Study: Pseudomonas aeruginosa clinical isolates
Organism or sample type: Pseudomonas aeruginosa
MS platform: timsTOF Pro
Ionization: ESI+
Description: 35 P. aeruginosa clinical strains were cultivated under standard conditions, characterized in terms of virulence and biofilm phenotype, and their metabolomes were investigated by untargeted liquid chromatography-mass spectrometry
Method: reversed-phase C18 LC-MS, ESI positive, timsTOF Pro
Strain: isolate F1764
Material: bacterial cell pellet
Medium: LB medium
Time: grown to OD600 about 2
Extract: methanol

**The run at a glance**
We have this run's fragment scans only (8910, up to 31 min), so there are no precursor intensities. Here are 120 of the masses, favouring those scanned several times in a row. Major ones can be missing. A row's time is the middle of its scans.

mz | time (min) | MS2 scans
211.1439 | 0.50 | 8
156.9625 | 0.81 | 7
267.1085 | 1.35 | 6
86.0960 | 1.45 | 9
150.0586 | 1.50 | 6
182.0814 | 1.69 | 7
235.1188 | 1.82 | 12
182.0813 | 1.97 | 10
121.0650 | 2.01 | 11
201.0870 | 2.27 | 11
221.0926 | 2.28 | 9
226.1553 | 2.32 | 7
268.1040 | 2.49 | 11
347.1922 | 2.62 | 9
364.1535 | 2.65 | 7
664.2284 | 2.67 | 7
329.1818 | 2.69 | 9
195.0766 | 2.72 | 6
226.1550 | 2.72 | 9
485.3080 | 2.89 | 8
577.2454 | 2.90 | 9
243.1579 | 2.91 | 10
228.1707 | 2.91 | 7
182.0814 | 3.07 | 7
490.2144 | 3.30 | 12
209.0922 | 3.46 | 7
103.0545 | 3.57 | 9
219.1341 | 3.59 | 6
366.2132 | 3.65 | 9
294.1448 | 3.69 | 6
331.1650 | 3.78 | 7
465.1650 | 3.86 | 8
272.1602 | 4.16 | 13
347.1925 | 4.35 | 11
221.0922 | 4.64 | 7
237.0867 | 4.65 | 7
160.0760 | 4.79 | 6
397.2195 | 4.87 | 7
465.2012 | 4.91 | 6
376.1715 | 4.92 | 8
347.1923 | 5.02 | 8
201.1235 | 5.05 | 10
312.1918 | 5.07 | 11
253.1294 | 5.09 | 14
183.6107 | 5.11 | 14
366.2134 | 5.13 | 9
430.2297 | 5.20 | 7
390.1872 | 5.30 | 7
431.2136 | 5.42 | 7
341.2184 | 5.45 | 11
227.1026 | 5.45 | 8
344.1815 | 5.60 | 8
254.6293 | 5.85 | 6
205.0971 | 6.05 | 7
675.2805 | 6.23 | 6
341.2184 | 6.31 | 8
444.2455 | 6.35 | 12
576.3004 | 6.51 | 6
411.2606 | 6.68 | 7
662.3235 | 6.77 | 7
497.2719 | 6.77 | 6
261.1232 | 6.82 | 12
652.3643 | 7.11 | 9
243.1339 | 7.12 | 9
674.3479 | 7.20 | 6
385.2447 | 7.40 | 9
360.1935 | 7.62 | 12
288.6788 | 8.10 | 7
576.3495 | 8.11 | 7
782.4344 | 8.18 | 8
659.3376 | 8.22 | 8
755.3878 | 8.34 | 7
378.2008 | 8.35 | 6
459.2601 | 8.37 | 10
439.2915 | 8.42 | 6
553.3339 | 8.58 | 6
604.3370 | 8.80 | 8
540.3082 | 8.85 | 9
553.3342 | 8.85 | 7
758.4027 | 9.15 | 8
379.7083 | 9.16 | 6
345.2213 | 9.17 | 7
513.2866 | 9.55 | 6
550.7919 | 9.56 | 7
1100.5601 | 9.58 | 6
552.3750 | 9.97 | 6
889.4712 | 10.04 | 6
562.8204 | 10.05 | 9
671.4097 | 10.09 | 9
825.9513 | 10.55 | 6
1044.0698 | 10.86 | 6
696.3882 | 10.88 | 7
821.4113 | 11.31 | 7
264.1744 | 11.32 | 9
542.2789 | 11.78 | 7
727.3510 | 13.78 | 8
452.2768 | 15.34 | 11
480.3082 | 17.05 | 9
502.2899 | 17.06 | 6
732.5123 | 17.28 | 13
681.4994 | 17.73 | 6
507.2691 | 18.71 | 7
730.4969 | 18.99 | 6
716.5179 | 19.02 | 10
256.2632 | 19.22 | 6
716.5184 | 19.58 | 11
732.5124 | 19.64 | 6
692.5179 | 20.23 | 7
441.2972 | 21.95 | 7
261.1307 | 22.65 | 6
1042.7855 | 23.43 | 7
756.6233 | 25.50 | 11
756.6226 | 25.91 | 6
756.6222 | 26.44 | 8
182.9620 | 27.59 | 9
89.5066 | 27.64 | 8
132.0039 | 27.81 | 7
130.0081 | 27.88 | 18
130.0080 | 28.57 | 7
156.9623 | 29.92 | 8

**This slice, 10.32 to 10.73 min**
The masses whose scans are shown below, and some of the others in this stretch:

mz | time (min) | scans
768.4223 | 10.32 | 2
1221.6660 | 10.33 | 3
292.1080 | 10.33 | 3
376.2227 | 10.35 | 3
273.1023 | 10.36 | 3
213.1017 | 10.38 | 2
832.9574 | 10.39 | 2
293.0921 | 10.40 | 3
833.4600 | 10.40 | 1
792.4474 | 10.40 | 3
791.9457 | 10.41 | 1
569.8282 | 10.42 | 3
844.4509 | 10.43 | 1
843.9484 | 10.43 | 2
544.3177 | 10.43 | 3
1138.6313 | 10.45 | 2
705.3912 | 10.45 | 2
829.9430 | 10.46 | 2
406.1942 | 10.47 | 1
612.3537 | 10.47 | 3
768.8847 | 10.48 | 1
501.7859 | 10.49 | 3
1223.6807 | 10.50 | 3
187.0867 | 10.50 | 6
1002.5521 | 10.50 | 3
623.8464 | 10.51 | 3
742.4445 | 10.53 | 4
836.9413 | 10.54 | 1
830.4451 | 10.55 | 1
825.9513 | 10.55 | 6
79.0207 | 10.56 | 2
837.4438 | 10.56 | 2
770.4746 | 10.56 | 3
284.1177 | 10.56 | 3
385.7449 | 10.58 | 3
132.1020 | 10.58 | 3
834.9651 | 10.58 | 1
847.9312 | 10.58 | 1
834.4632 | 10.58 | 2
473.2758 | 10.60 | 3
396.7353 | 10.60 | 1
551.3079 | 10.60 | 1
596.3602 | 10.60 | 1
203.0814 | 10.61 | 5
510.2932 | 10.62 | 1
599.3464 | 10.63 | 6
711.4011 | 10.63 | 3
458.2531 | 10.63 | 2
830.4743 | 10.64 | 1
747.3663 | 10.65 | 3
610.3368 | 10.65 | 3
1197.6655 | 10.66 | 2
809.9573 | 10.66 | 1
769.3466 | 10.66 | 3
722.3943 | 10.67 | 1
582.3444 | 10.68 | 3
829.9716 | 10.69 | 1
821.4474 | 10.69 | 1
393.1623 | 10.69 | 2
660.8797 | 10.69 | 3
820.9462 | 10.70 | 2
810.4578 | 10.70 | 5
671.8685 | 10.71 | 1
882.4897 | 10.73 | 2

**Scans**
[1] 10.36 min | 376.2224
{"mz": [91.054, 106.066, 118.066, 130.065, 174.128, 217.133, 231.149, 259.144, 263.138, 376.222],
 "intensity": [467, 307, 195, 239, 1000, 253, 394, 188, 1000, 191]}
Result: Ion formula probably C20H30N3O4+.
Peak assignments:
m/z 91.054 C7H7+
m/z 106.066 C7H8N+
m/z 118.066 C8H8N+
m/z 130.065 C9H8N+
m/z 174.128 C12H16N+
m/z 217.133 C13H17N2O+
m/z 231.149 C14H19N2O+
m/z 259.144 C15H19N2O2+
m/z 263.138 C14H19N2O3+
m/z 376.222 precursor

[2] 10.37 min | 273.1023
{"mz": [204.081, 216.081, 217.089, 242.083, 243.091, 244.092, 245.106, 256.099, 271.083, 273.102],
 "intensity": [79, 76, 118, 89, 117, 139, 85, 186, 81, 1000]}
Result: Ion C18H13N2O+, likely [M+H]+ of C18H12N2O; structure open.
Structure candidates for C18H12N2O [M+H]+, most likely first:
0.38 9-(4-hydroxyphenyl)-2,7-phenanthroline, Oc1ccc(-c2cnc3ccc4ccncc4c3c2)cc1
0.03 7-isoquinolin-7-yl-1H-quinolin-2-one, O=c1ccc2ccc(-c3ccc4ccncc4c3)cc2[nH]1
0.03 7-isoquinolin-4-yl-1H-quinolin-2-one, O=c1ccc2ccc(-c3cncc4ccccc34)cc2[nH]1
0.56 other
Peak assignments:
m/z 204.081 C15H10N+ (loss of C3H3NO)
m/z 216.081 C16H10N+ (loss of C2H3NO)
m/z 217.089 C16H11N+•
m/z 242.083 C17H10N2+•
m/z 243.091 C17H11N2+ (loss of CH2O)
m/z 245.106 C17H13N2+ (loss of CO)
m/z 256.099 C18H12N2+•
m/z 273.102 precursor

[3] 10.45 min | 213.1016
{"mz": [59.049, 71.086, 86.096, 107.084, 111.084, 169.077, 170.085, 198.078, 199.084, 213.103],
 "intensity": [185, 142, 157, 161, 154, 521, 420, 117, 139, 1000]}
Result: Tentatively Harmine, COc1ccc2c(c1)[nH]c1c(C)nccc12 or a related isomer (C13H12N2O, [M+H]+).

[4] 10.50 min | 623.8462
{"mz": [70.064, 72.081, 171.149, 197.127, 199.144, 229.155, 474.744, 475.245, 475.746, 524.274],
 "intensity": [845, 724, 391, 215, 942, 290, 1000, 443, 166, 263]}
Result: By mass alone: 72.081 C4H10N+, 70.064 C4H8N+. Often a marker: 70.064 (proline immonium); isomers are possible. No formula scored well. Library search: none.

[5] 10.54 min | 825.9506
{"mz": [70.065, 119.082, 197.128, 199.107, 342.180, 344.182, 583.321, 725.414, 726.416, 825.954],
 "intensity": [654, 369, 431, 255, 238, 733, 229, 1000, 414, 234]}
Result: By mass alone: 70.065 C4H8N+. Often a marker: 70.065 (proline immonium); isomers are possible. No formula scored well. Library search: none.

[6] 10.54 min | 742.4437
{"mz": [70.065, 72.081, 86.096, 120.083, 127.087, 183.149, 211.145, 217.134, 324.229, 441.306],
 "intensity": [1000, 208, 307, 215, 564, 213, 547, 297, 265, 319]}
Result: By mass alone: 127.087 C6H11N2O+, 86.096 C5H12N+, 72.081 C4H10N+, 70.065 C4H8N+. Often a marker: 86.096 (leucine or isoleucine immonium), 70.065 (proline immonium); isomers are possible. No formula scored well. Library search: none.

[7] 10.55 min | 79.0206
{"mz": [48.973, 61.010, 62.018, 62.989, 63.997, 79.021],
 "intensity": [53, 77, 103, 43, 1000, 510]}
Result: [M+H]+ of C2H6OS, probably Dimethyl sulfoxide, C[S+](C)[O-].
Structure candidates for C2H6OS [M+H]+, most likely first:
0.78 Dimethyl sulfoxide, C[S+](C)[O-]
0.22 other
Peak assignments:
m/z 61.010 C2H5S+ (loss of H2O)
m/z 62.989 CH3OS+ (loss of CH4)
m/z 79.021 precursor

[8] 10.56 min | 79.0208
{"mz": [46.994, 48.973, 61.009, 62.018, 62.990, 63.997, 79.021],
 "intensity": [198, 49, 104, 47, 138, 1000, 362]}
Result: [M+H]+ of C2H6OS, probably Dimethyl sulfoxide, C[S+](C)[O-].
Structure candidates for C2H6OS [M+H]+, most likely first:
0.78 Dimethyl sulfoxide, C[S+](C)[O-]
0.22 other
Peak assignments:
m/z 62.990 CH3OS+ (loss of CH4)
m/z 79.021 precursor

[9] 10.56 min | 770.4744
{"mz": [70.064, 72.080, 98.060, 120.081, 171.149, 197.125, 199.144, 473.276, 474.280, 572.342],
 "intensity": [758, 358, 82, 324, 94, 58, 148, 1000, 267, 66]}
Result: By mass alone: 120.081 C8H10N+, 98.060 C5H8NO+, 72.080 C4H10N+, 70.064 C4H8N+. Often a marker: 120.081 (phenylalanine immonium), 70.064 (proline immonium); isomers are possible. No formula scored well. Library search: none.

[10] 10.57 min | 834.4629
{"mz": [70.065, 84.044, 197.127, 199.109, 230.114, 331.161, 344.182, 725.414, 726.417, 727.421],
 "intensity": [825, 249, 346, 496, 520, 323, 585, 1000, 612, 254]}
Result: By mass alone: 84.044 C4H6NO+, 70.065 C4H8N+. Often a marker: 84.044 (glutamate or glutamine fragment), 70.065 (proline immonium); isomers are possible. No formula scored well. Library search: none.

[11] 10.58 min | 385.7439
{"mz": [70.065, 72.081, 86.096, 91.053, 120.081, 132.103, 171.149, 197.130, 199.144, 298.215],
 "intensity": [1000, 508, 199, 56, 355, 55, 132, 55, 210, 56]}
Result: By mass alone: 132.103 C6H14NO2+, 120.081 C8H10N+, 86.096 C5H12N+, 72.081 C4H10N+, 70.065 C4H8N+. Often a marker: 120.081 (phenylalanine immonium), 86.096 (leucine or isoleucine immonium), 70.065 (proline immonium); isomers are possible. No formula scored well. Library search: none.

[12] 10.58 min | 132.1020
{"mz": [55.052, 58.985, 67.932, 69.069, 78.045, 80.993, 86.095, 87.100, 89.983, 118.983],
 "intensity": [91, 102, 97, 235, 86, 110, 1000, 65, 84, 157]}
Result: Composition C6H14NO2+; not identified further.

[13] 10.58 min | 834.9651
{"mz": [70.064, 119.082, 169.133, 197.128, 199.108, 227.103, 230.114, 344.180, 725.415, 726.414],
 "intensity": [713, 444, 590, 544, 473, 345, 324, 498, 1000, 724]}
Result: By mass alone: 70.064 C4H8N+. Often a marker: 70.064 (proline immonium); isomers are possible. No formula scored well. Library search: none.

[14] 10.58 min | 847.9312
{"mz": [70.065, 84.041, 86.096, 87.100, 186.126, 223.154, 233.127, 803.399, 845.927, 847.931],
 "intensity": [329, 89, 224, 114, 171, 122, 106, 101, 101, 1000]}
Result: By mass alone: 86.096 C5H12N+, 70.065 C4H8N+. Often a marker: 70.065 (proline immonium); isomers are possible. No formula scored well. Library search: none.

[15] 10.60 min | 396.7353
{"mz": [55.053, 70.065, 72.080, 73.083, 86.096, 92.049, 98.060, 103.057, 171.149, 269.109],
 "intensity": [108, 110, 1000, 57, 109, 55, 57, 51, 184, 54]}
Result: By mass alone: 92.049 C6H6N+, 86.096 C5H12N+, 70.065 C4H8N+. No formula scored well. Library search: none.

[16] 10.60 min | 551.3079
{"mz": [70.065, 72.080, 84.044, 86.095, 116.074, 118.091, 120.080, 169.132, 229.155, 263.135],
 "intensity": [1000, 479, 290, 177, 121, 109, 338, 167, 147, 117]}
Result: By mass alone: 120.080 C8H10N+, 84.044 C4H6NO+, 72.080 C4H10N+, 70.065 C4H8N+. Often a marker: 120.080 (phenylalanine immonium), 84.044 (glutamate or glutamine fragment), 70.065 (proline immonium); isomers are possible. No formula scored well. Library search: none.

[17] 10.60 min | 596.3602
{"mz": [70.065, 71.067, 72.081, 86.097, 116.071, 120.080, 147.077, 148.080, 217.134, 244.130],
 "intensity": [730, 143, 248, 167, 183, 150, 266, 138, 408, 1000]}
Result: By mass alone: 116.071 C5H10NO2+, 86.097 C5H12N+, 72.081 C4H10N+, 70.065 C4H8N+. Often a marker: 86.097 (leucine or isoleucine immonium), 70.065 (proline immonium); isomers are possible. No formula scored well. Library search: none.

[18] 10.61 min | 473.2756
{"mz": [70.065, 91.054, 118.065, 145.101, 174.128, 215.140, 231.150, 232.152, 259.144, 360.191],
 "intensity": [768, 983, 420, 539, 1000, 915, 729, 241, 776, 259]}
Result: Ion formula probably C25H37N4O5+.
Peak assignments:
m/z 70.065 C4H8N+
m/z 91.054 C7H7+
m/z 118.065 C8H8N+
m/z 145.101 C11H13+
m/z 174.128 C12H16N+
m/z 215.140 C10H19N2O3+
m/z 231.150 C14H19N2O+
m/z 259.144 C15H19N2O2+
m/z 360.191 C19H26N3O4+

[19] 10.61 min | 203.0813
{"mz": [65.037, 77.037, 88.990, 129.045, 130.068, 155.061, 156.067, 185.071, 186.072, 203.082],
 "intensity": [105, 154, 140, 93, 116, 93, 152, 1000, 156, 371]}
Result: Tentatively Vasicinone, O=c1c2ccccc2nc2n1CCC2O (C11H10N2O2, [M+H]+).
Structure candidates for C11H10N2O2 [M+H]+, most likely first:
0.61 Vasicinone, O=c1c2ccccc2nc2n1CCC2O
0.39 other
Peak assignments:
m/z 129.045 C8H5N2+ (loss of C3H6O2)
m/z 155.061 C10H7N2+ (loss of CH4O2)
m/z 185.071 C11H9N2O+ (loss of H2O)
m/z 203.082 precursor

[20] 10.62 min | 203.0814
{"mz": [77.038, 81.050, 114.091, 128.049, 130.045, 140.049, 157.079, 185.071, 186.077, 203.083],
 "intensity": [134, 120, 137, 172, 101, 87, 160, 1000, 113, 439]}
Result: [M+H]+ of C11H10N2O2, probably Vasicinone, O=c1c2ccccc2nc2n1CCC2O.
Structure candidates for C11H10N2O2 [M+H]+, most likely first:
0.86 Vasicinone, O=c1c2ccccc2nc2n1CCC2O
0.14 other
Peak assignments:
m/z 77.038 C6H5+ phenyl
m/z 128.049 C9H6N+ (loss of C2H5NO2)
m/z 140.049 C10H6N+ (loss of CH5NO2)
m/z 185.071 C11H9N2O+ (loss of H2O)
m/z 203.083 precursor

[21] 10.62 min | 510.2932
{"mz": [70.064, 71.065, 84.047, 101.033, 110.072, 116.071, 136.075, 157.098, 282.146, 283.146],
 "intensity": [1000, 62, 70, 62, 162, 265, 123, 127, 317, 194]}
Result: Ion C24H40N5O7+, likely [M+H]+ of C24H39N5O7; structure open. This scan alone may not settle the call.
Structure candidates for C24H39N5O7 [M+H]+, most likely first:
0.13 CCC(C)C(NC(=O)C1CCCN1C(=O)C(CO)NC(=O)C1CCCN1)C(=O)N1CCCC1C(=O)O (in silico)
0.04 CCC(C)C(NC(=O)C1CCCN1C(=O)C1CCCN1C(=O)C(N)CO)C(=O)N1CCCC1C(=O)O (in silico)
0.83 other
Peak assignments:
m/z 70.064 C4H8N+
m/z 110.072 C5H8N3+
m/z 116.071 C5H10NO2+
m/z 136.075 C8H10NO+
m/z 157.098 C7H13N2O2+
m/z 282.146 C13H20N3O4+

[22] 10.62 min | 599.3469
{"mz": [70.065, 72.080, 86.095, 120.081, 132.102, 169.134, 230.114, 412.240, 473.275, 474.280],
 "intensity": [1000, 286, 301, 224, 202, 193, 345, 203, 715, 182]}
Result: By mass alone: 169.134 C9H17N2O+, 132.102 C6H14NO2+, 120.081 C8H10N+, 72.080 C4H10N+, 70.065 C4H8N+. Often a marker: 120.081 (phenylalanine immonium), 70.065 (proline immonium); isomers are possible. No formula scored well. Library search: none.

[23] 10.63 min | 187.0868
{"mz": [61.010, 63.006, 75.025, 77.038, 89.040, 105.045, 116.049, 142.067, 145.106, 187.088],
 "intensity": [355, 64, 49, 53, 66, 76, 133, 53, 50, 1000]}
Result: Ion formula probably C11H11N2O+. This scan alone may not settle the call.

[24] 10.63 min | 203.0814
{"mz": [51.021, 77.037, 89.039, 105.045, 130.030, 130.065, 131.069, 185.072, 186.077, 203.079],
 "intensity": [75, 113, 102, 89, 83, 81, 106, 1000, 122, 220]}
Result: Tentatively Vasicinone, O=c1c2ccccc2nc2n1CCC2O (C11H10N2O2, [M+H]+).
Structure candidates for C11H10N2O2 [M+H]+, most likely first:
0.61 Vasicinone, O=c1c2ccccc2nc2n1CCC2O
0.39 other
Peak assignments:
m/z 89.039 C7H5+
m/z 105.045 C6H5N2+ (loss of C5H6O2)
m/z 130.065 C9H8N+ (loss of C2H3NO2)
m/z 185.072 C11H9N2O+ (loss of H2O)

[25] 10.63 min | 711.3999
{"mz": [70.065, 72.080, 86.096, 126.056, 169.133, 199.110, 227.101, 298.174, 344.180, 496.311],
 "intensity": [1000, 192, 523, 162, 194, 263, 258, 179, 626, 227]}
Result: By mass alone: 86.096 C5H12N+, 72.080 C4H10N+, 70.065 C4H8N+. Often a marker: 86.096 (leucine or isoleucine immonium), 70.065 (proline immonium); isomers are possible. No formula scored well. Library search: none.

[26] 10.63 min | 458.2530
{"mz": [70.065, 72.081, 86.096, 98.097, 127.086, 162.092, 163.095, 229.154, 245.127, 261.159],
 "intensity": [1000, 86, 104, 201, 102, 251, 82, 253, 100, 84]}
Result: By mass alone: 98.097 C6H12N+, 86.096 C5H12N+, 72.081 C4H10N+, 70.065 C4H8N+. Often a marker: 70.065 (proline immonium); isomers are possible. No formula scored well. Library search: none.

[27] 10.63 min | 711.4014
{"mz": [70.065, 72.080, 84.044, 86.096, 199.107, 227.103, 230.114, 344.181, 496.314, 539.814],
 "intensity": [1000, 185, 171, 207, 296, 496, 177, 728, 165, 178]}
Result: By mass alone: 86.096 C5H12N+, 84.044 C4H6NO+, 72.080 C4H10N+, 70.065 C4H8N+. Often a marker: 86.096 (leucine or isoleucine immonium), 84.044 (glutamate or glutamine fragment), 70.065 (proline immonium); isomers are possible. No formula scored well. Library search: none.

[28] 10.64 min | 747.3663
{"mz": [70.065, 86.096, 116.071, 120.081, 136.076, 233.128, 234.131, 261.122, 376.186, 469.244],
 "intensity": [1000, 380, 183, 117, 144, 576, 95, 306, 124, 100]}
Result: Ion C39H51N6O9+, likely [M+H]+ of C39H50N6O9; structure open. Likely class: Polypeptides. This scan alone may not settle the call.
Peak assignments:
m/z 70.065 C4H8N+
m/z 86.096 C5H12N+
m/z 116.071 C5H10NO2+
m/z 120.081 C8H10N+
m/z 136.076 C8H10NO+
m/z 233.128 C13H17N2O2+
m/z 376.186 C19H26N3O5+

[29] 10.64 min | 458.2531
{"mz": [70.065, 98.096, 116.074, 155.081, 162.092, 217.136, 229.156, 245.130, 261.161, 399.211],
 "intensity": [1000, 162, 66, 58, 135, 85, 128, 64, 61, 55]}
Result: Ion formula probably C26H36NO6+.
Peak assignments:
m/z 70.065 C4H8N+
m/z 98.096 C6H12N+
m/z 162.092 C10H12NO+

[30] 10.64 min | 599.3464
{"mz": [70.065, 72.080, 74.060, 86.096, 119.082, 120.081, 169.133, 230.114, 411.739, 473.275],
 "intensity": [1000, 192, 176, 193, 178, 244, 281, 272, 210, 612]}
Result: By mass alone: 120.081 C8H10N+, 86.096 C5H12N+, 74.060 C3H8NO+, 72.080 C4H10N+, 70.065 C4H8N+. Often a marker: 120.081 (phenylalanine immonium), 86.096 (leucine or isoleucine immonium), 70.065 (proline immonium); isomers are possible. No formula scored well. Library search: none.

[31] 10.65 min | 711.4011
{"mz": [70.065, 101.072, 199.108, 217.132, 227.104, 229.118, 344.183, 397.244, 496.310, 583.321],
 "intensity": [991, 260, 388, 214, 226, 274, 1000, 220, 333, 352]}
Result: By mass alone: 101.072 C4H9N2O+, 70.065 C4H8N+. Often a marker: 70.065 (proline immonium); isomers are possible. No formula scored well. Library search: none.

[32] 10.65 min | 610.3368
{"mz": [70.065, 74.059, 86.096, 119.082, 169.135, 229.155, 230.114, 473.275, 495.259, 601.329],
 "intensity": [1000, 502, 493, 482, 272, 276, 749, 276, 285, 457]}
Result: By mass alone: 86.096 C5H12N+, 70.065 C4H8N+. Often a marker: 86.096 (leucine or isoleucine immonium), 70.065 (proline immonium); isomers are possible. No formula scored well. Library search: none.

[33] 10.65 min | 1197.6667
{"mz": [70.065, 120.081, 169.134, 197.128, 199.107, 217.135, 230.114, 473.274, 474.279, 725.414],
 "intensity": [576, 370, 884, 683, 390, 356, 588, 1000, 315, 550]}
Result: By mass alone: 169.134 C9H17N2O+, 120.081 C8H10N+, 70.065 C4H8N+. Often a marker: 120.081 (phenylalanine immonium), 70.065 (proline immonium); isomers are possible. No formula scored well. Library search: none.

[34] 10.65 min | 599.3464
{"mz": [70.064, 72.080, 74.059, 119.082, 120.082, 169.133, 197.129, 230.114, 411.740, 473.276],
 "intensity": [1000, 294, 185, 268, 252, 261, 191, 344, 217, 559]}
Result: By mass alone: 120.082 C8H10N+, 74.059 C3H8NO+, 70.064 C4H8N+. Often a marker: 120.082 (phenylalanine immonium), 70.064 (proline immonium); isomers are possible. No formula scored well. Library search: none.

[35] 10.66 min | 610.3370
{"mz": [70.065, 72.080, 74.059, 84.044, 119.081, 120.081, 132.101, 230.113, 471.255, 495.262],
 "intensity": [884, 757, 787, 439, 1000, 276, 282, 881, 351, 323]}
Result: By mass alone: 120.081 C8H10N+, 119.081 C4H11N2O2+, 84.044 C4H6NO+, 74.059 C3H8NO+, 72.080 C4H10N+, 70.065 C4H8N+. Often a marker: 120.081 (phenylalanine immonium), 84.044 (glutamate or glutamine fragment), 70.065 (proline immonium); isomers are possible. No formula scored well. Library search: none.

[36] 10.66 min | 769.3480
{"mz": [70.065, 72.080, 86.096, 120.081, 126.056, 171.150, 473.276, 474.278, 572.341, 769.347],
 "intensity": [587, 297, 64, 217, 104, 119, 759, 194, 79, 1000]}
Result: Elutes with scan 28, and the two masses fit one molecule, C39H50N6O9, as [M+H]+ there and [M+Na]+ here. From this scan alone: By mass alone: 171.150 C9H19N2O+, 120.081 C8H10N+, 86.096 C5H12N+, 70.065 C4H8N+. Often a marker: 120.081 (phenylalanine immonium), 70.065 (proline immonium); isomers are possible. No formula scored well. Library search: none.

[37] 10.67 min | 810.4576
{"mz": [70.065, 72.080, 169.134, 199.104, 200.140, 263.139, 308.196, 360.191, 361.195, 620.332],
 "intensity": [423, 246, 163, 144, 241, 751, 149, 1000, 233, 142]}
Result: By mass alone: 72.080 C4H10N+, 70.065 C4H8N+. Often a marker: 70.065 (proline immonium); isomers are possible. No formula scored well. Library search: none.

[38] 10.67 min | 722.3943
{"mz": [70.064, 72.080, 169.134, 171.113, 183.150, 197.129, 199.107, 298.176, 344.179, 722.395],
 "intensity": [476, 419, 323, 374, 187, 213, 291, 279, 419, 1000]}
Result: By mass alone: 72.080 C4H10N+. No formula scored well. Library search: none.

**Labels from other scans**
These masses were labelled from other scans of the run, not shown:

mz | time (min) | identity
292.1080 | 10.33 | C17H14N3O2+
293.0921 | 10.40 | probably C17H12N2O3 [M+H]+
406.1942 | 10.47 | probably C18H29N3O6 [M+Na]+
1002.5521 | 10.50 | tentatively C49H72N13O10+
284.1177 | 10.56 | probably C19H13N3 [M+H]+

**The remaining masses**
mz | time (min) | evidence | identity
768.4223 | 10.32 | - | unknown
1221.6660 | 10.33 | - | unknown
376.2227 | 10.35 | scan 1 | tentatively C20H30N3O4+
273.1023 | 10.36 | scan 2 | probably C18H12N2O [M+H]+
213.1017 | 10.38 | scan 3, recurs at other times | tentatively Harmine or an isomer, C13H12N2O [M+H]+ (perhaps background, or a peak's tail)
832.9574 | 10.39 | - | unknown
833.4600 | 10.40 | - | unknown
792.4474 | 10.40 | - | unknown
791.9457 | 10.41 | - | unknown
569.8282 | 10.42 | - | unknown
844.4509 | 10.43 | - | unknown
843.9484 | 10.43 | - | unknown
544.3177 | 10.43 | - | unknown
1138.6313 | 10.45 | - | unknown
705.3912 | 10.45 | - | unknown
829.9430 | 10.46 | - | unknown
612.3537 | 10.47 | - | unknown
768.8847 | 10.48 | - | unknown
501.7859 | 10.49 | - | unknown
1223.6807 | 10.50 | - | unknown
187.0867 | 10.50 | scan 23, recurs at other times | tentatively C11H11N2O+ (perhaps background, or a peak's tail)
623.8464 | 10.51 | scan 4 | unknown
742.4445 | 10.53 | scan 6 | unknown
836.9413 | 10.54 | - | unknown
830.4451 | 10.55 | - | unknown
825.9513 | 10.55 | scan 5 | unknown
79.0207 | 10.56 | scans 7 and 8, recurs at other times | likely Dimethyl sulfoxide, C2H6OS [M+H]+, usually a lab contaminant (perhaps background, or a peak's tail)
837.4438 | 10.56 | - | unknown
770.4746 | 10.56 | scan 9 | unknown
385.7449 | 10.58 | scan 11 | unknown
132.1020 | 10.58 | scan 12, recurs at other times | probably C6H14NO2+ (perhaps background, or a peak's tail)
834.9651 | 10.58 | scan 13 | unknown
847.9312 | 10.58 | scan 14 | unknown
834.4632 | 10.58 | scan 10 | unknown
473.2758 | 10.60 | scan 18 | tentatively C25H37N4O5+
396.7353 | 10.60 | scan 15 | unknown
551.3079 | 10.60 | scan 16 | unknown
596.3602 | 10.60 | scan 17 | unknown
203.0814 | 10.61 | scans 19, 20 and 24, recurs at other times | likely Vasicinone, C11H10N2O2 [M+H]+ (perhaps background, or a peak's tail)
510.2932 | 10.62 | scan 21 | probably C24H39N5O7 [M+H]+
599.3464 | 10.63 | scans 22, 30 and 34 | unknown
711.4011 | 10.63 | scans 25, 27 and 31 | unknown
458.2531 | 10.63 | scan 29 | tentatively C26H36NO6+
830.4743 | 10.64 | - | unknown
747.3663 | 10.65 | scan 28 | probably C39H50N6O9 [M+H]+
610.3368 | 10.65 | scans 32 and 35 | unknown
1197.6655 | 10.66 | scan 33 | unknown
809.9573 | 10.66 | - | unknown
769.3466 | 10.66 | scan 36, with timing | probably [M+Na]+ of the molecule that gives 747.3663 (C39H50N6O9)
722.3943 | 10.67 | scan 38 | unknown
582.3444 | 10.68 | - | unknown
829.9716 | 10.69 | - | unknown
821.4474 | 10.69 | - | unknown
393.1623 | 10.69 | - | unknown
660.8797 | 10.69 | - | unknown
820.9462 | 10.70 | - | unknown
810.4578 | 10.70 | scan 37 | unknown
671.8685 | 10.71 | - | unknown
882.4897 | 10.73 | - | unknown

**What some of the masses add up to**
- At 10.65 min, 2 masses probably come from one molecule, C39H50N6O9: 747.3663 [M+H]+ and 769.3466 [M+Na]+.